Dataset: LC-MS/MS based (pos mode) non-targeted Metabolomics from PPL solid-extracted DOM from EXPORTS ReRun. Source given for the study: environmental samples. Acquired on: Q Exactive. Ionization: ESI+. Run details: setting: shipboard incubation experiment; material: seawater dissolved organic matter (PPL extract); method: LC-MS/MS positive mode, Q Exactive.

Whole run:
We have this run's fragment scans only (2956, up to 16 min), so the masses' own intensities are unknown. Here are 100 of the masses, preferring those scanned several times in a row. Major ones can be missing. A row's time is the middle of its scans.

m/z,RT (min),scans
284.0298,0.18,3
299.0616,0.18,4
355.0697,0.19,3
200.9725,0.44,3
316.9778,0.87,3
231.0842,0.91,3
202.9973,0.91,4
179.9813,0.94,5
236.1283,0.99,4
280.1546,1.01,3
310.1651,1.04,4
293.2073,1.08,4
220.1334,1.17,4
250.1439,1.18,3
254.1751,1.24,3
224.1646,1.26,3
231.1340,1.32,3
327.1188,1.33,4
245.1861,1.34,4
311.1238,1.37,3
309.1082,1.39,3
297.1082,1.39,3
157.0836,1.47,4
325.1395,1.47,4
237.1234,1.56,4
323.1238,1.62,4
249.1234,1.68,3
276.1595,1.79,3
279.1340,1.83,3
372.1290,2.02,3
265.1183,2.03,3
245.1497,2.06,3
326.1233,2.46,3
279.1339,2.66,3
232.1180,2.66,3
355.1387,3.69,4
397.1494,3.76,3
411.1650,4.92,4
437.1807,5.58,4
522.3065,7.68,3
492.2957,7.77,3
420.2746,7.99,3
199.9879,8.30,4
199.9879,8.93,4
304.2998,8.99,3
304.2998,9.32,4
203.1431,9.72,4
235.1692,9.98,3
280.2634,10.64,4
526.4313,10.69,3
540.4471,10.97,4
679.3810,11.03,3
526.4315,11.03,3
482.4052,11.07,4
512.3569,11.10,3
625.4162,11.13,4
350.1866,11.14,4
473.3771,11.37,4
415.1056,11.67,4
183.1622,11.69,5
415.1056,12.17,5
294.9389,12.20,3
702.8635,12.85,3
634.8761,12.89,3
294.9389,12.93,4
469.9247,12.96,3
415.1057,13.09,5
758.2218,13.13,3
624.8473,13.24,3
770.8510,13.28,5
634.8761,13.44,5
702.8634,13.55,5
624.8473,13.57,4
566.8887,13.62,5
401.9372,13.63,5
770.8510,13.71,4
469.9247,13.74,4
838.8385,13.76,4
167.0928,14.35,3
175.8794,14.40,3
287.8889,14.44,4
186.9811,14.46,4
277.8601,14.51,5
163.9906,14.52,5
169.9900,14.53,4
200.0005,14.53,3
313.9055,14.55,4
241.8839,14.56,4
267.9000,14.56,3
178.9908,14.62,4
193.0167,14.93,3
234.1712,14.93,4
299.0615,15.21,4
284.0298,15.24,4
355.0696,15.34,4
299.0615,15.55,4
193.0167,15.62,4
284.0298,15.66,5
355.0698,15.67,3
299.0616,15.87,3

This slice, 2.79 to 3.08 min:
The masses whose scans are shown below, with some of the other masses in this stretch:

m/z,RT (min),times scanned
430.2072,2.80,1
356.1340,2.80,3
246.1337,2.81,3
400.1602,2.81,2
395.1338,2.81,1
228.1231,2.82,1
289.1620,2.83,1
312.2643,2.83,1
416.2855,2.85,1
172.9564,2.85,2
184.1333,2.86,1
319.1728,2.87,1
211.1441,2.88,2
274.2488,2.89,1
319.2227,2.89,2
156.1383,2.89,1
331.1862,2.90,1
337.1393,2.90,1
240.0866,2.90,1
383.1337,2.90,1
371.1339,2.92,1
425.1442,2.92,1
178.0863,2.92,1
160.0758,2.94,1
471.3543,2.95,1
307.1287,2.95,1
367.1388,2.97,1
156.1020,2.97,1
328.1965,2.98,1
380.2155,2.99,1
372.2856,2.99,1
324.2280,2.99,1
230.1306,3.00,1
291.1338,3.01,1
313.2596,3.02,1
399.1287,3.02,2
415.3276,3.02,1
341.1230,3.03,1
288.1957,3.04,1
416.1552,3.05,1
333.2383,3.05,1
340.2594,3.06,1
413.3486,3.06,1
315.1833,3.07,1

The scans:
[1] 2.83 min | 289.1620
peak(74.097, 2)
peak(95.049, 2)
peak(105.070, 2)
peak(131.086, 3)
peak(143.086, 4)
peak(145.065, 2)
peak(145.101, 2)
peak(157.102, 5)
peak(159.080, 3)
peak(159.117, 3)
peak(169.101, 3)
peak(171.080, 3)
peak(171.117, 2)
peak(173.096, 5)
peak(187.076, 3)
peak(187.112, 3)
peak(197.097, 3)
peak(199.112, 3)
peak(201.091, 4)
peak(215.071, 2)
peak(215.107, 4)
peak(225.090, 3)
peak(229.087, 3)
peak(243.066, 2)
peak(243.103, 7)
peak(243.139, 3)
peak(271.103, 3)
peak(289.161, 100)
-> Ion formula C12H26NaO6+; adduct and structure open. Another ion of the same compound would help confirm this.

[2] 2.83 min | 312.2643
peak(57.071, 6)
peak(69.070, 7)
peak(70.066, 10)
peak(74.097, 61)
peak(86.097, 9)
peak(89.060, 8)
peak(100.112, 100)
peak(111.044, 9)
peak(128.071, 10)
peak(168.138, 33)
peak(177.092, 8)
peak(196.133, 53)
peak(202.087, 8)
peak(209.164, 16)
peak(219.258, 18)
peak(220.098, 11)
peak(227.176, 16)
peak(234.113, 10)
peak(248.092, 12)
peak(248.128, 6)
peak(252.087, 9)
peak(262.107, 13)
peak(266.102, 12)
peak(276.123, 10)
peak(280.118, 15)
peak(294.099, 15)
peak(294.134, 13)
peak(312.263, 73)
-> Low-mass fragments fit 168.138 C10H18NO+, 128.071 C6H10NO2+, 111.044 C6H7O2+, 100.112 C6H14N+, 89.060 C4H9O2+, 86.097 C5H12N+, 74.097 C4H12N+, 69.070 C5H9+. Formula candidates: C17H34N3O2+ 0.34. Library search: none.

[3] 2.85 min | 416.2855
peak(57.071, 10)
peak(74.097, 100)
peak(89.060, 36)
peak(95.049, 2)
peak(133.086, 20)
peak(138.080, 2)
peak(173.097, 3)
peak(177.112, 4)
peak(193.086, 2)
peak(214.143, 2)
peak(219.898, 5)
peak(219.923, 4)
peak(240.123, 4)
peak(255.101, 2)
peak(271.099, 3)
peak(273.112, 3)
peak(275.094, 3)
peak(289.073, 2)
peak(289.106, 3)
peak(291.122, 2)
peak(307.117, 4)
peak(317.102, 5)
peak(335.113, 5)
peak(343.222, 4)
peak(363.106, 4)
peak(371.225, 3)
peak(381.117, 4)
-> Tentative composition C18H42NO9+.
Peak assignments: 57.071 = C4H9+ | 89.060 = C4H9O2+ | 133.086 = C6H13O3+

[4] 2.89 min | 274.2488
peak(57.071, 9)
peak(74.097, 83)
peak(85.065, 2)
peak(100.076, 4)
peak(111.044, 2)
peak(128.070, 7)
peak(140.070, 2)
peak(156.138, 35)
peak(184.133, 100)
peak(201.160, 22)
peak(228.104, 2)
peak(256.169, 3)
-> Formula candidates: C14H32N3O2+ 0.56. If right, neutral C14H31N3O2, [M+H]+. Under C14H32N3O2+: fragments: 201.160 C10H21N2O2+, 156.138 C9H18NO+, 128.070 C6H10NO2+, 74.097 C4H12N+, 57.071 C4H9+. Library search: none.

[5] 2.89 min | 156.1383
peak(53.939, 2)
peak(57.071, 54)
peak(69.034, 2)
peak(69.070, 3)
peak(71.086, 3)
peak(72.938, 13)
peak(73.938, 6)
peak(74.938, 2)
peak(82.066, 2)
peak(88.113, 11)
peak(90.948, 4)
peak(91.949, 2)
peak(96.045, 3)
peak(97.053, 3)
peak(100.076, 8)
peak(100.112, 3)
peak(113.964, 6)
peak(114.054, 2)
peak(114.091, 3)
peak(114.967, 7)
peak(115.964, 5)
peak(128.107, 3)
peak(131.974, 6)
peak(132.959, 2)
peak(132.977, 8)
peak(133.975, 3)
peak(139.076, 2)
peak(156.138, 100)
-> Likely formula C9H17NO ([M+H]+, ion C9H18NO+).
Peak assignments: 57.071 = C4H9+ (C5H9NO lost) | 69.070 = C5H9+ (C4H9NO lost) | 71.086 = C5H11+ (C4H7NO lost) | 82.066 = C5H8N+ (C4H10O lost) | 88.113 = C5H14N+ (C4H4O lost) | 100.076 = C5H10NO+ (C4H8 lost) | 100.112 = C6H14N+ (C3H4O lost) | 114.091 = C6H12NO+ (C3H6 lost) | 128.107 = C7H14NO+ (C2H4 lost) | 156.138 = precursor

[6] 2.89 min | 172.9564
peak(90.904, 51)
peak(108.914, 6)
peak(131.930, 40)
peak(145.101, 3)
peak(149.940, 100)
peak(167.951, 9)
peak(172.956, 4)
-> Likely inorganic or metal-containing ion.

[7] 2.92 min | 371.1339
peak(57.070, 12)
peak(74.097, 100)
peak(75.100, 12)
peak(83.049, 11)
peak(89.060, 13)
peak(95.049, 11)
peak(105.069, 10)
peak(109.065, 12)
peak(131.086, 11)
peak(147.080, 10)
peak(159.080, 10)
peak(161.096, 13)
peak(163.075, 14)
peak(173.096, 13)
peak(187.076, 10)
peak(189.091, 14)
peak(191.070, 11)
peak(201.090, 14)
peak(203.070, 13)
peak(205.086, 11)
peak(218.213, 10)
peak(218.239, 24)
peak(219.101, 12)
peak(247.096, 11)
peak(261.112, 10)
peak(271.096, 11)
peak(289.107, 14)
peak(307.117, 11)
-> Ion formula C17H23O9+; adduct and structure open. This scan alone may not settle the call.

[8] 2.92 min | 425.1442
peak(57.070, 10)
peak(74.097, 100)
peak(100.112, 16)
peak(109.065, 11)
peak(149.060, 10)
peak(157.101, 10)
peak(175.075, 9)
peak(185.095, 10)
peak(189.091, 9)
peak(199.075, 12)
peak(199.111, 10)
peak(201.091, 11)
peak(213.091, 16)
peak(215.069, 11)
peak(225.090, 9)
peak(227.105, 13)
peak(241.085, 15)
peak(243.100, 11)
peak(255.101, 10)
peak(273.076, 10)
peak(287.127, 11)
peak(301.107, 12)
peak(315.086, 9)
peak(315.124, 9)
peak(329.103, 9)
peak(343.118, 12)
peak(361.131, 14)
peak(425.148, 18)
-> Tentative composition C20H25O10+. Another ion of the same compound would help confirm this.

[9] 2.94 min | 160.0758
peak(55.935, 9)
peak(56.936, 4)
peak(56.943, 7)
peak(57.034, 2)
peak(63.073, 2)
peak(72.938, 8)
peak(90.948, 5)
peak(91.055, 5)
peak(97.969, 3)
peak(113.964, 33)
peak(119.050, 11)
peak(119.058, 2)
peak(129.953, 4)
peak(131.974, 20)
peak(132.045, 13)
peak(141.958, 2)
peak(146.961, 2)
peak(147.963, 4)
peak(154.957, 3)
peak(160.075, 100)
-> Ion formula C10H10NO+; adduct and structure open. Another ion of the same compound would help confirm this.

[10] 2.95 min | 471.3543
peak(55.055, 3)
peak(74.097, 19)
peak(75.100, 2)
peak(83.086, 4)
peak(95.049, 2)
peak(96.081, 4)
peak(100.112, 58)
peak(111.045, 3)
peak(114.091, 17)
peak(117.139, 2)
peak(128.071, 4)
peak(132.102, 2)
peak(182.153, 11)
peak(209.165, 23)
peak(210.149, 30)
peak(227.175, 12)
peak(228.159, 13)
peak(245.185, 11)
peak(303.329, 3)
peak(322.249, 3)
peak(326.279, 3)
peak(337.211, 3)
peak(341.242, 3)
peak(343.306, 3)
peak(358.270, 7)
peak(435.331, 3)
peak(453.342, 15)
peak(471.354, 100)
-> Tentatively NCCCCCCNC(=O)CCCCC(=O)NCCCCCCNC(=O)CCCCC(=O)O or a related isomer (C24H46N4O5, [M+H]+).
Peak assignments: 55.055 = C4H7+ | 74.097 = C4H12N+ | 83.086 = C6H11+ | 96.081 = C6H10N+ | 100.112 = C6H14N+ | 111.045 = C6H7O2+ | 114.091 = C6H12NO+ | 117.139 = C6H17N2+ | 128.071 = C6H10NO2+ | 209.165 = C12H21N2O+ | 210.149 = C12H20NO2+ | 227.175 = C12H23N2O2+ | 228.159 = C12H22NO3+ | 322.249 = C18H32N3O2+ (C6H15NO3 lost) | 343.306 = C18H39N4O2+ (C6H8O3 lost) | 358.270 = C18H36N3O4+ (C6H11NO lost) | 471.354 = precursor
Structure candidates for C24H46N4O5 [M+H]+, most likely first: 0.40 NCCCCCCNC(=O)CCCCC(=O)NCCCCCCNC(=O)CCCCC(=O)O | 0.60 none of these

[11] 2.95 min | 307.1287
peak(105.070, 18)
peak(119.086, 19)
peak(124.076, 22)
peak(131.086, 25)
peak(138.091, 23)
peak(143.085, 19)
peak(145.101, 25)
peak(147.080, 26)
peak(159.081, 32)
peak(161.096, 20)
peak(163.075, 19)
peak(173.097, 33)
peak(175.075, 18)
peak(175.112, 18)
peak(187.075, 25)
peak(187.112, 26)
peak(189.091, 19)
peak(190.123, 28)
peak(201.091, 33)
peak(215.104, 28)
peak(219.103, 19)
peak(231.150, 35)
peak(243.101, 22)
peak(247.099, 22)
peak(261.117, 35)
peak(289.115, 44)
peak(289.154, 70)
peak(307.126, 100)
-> Low-mass fragments fit 131.086 C10H11+, 124.076 C7H10NO+, 119.086 C9H11+, 105.070 C8H9+. Formula: undetermined. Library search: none.

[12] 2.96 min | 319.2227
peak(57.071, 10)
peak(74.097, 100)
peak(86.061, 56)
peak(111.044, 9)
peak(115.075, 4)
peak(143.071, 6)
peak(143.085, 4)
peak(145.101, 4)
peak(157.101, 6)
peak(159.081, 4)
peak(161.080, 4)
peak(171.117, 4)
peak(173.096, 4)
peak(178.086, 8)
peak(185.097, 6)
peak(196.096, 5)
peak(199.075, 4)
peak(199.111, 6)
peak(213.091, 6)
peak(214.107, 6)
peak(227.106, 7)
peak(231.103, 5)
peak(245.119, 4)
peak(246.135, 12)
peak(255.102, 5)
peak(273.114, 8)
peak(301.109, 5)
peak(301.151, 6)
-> Tentative composition C15H31N2O5+. Another ion of the same compound would help confirm this.
Peak assignments: 57.071 = C4H9+ | 74.097 = C4H12N+ | 86.061 = C4H8NO+ | 111.044 = C6H7O2+ | 115.075 = C6H11O2+ | 143.071 = C7H11O3+ (C8H20N2O2 lost) | 143.085 = C11H11+ | 145.101 = C11H13+ | 157.101 = C12H13+ | 159.081 = C11H11O+ | 161.080 = C7H13O4+ (C8H18N2O lost) | 171.117 = C13H15+ | 173.096 = C12H13O+ | 246.135 = C11H20NO5+ (C4H11N lost)

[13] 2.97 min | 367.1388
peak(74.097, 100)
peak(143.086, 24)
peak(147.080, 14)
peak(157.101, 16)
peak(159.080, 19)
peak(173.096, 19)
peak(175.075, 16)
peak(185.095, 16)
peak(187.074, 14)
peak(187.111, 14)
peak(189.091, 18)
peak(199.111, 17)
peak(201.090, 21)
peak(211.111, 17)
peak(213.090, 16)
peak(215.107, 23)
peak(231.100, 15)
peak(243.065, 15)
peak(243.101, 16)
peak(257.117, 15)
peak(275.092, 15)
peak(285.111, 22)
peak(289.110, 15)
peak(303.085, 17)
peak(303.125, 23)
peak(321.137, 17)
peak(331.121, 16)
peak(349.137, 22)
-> Ion formula C18H23O8+; adduct and structure open. This scan alone may not settle the call.

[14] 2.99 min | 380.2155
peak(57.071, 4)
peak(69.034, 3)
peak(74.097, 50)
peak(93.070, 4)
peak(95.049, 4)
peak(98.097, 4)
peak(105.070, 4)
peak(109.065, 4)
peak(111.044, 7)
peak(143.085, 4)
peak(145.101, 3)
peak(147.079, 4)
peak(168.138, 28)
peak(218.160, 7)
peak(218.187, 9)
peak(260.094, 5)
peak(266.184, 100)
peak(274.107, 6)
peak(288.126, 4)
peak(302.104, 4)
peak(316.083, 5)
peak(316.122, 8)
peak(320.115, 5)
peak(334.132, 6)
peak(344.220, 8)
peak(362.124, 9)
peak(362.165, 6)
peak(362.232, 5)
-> Low-mass fragments fit 168.138 C10H18NO+, 111.044 C6H7O2+, 74.097 C4H12N+. Formula: undetermined. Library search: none.

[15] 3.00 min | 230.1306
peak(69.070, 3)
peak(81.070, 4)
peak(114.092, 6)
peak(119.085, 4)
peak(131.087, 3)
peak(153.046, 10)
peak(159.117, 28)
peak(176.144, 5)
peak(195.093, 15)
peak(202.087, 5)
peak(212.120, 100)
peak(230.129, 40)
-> Neutral losses: H2O to 212.120, H2O + NH3 to 195.093. Low-mass fragments fit 114.092 C6H12NO+. Formula: undetermined. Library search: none.

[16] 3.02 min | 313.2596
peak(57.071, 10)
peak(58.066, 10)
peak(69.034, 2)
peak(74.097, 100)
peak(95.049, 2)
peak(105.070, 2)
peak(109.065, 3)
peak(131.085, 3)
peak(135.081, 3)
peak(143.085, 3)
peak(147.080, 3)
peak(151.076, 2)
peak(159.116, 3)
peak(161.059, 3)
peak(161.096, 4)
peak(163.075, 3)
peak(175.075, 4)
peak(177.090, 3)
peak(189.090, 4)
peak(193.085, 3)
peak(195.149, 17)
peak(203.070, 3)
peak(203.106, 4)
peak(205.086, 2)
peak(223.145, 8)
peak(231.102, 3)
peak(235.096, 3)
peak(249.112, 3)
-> Low-mass fragments fit 74.097 C4H12N+, 58.066 C3H8N+, 57.071 C4H9+. Formula candidates: C16H33N4O2+ 0.29. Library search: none.

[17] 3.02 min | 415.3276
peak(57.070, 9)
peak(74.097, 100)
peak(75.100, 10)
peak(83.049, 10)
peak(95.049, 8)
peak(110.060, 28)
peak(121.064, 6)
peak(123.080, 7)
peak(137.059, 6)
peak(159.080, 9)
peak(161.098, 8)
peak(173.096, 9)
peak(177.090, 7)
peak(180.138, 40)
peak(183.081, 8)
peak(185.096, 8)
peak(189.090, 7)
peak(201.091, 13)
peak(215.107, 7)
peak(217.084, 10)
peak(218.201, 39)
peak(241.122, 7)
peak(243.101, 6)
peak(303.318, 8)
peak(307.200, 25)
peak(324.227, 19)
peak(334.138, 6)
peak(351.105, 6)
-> Low-mass fragments fit 110.060 C6H8NO+, 95.049 C6H7O+, 83.049 C5H7O+, 74.097 C4H12N+, 57.070 C4H9+. Formula: undetermined. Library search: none.

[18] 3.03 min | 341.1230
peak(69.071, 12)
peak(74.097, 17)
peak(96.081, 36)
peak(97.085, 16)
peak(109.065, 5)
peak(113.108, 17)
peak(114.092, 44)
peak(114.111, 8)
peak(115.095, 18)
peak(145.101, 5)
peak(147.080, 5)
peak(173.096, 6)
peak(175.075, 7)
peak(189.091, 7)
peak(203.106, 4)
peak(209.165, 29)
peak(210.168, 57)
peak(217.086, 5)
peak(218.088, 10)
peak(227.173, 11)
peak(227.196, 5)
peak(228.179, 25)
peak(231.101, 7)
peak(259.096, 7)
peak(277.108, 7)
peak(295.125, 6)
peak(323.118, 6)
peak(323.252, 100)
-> Tentative composition C16H21O8+. This scan alone may not settle the call. Much of the strong signal is not assigned to this ion.

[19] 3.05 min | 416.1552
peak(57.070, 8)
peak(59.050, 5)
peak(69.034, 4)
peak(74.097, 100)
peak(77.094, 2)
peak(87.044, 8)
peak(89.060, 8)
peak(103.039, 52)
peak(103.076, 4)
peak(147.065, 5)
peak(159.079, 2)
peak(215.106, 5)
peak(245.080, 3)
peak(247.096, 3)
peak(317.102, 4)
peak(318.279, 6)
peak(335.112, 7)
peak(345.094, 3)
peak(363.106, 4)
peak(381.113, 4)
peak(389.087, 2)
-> Tentative composition C18H26NO10+.
Peak assignments: 57.070 = C4H9+ | 59.050 = C3H7O+ | 87.044 = C4H7O2+ | 89.060 = C4H9O2+ | 103.039 = C4H7O3+ | 103.076 = C5H11O2+ | 147.065 = C6H11O4+ | 215.106 = C14H15O2+ | 335.112 = C17H19O7+

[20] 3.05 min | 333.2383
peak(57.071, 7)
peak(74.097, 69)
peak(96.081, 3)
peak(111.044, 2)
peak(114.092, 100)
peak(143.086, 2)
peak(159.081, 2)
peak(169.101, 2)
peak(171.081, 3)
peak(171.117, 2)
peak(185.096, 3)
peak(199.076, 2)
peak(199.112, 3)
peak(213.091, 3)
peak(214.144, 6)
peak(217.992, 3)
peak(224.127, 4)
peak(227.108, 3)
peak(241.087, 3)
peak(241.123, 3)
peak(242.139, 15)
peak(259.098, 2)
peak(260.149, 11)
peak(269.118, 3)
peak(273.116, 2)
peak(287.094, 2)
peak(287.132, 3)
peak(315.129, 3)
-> Likely formula C16H29NO5 ([M+NH4]+, ion C16H33N2O5+). This scan alone may not settle the call.
Peak assignments: 57.071 = C4H9+ | 74.097 = C4H12N+ | 114.092 = C6H12NO+ | 214.144 = C11H20NO3+ (C5H13NO2 lost) | 260.149 = C12H22NO5+ (C4H11N lost)

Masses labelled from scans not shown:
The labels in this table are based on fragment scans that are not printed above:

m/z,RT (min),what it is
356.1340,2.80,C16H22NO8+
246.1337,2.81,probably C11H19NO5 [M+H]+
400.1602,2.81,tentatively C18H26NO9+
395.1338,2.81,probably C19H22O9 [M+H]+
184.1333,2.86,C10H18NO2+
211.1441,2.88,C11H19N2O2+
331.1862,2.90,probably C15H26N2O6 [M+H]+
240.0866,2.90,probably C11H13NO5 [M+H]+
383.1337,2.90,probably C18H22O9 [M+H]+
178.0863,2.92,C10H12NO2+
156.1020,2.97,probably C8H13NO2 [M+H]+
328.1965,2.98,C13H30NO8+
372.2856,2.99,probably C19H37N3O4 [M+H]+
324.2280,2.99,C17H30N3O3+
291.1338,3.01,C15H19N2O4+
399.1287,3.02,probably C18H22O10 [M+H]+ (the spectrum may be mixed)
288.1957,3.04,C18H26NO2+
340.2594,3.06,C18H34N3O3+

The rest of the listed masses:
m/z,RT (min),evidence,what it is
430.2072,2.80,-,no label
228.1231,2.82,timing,probably [M+H-H2O]+ of the molecule that gives 246.1337 (C11H19NO5)
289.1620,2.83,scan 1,probably C12H26NaO6+
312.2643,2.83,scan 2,no label
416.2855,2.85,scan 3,"tentatively C18H42NO9+, in a PEG-type series, so probably a contaminant"
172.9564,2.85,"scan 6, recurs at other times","probably an inorganic or metal-containing ion (perhaps background, or a peak's tail)"
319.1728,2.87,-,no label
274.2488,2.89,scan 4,no label
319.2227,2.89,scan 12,tentatively C15H31N2O5+
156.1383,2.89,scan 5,probably C9H17NO [M+H]+
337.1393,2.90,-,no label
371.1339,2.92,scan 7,probably C17H23O9+
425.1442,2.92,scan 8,tentatively C20H25O10+
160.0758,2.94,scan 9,probably C10H10NO+
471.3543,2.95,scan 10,"tentatively NCCCCCCNC(=O)CCCCC(=O)NCCCCCCNC(=O)CCCCC(=O)O or an isomer, C24H46N4O5 [M+H]+, usually a lab contaminant"
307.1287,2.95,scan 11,no label
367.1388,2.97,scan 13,probably C18H23O8+
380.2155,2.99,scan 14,no label
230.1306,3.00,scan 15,no label
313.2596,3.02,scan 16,no label
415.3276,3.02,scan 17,no label
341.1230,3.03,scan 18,tentatively C16H21O8+ (the spectrum may be mixed)
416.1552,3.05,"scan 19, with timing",probably [M+NH4]+ of the molecule that gives 399.1287 (C18H22O10)
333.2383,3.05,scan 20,probably C16H29NO5 [M+NH4]+
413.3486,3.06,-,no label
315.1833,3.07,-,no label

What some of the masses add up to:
- At 2.81 min, 2 masses probably come from one molecule, C11H19NO5: 246.1337 [M+H]+ and 228.1231 [M+H-H2O]+.
- At 3.02 min, 2 masses probably come from one molecule, C18H22O10: 399.1287 [M+H]+ and 416.1552 [M+NH4]+.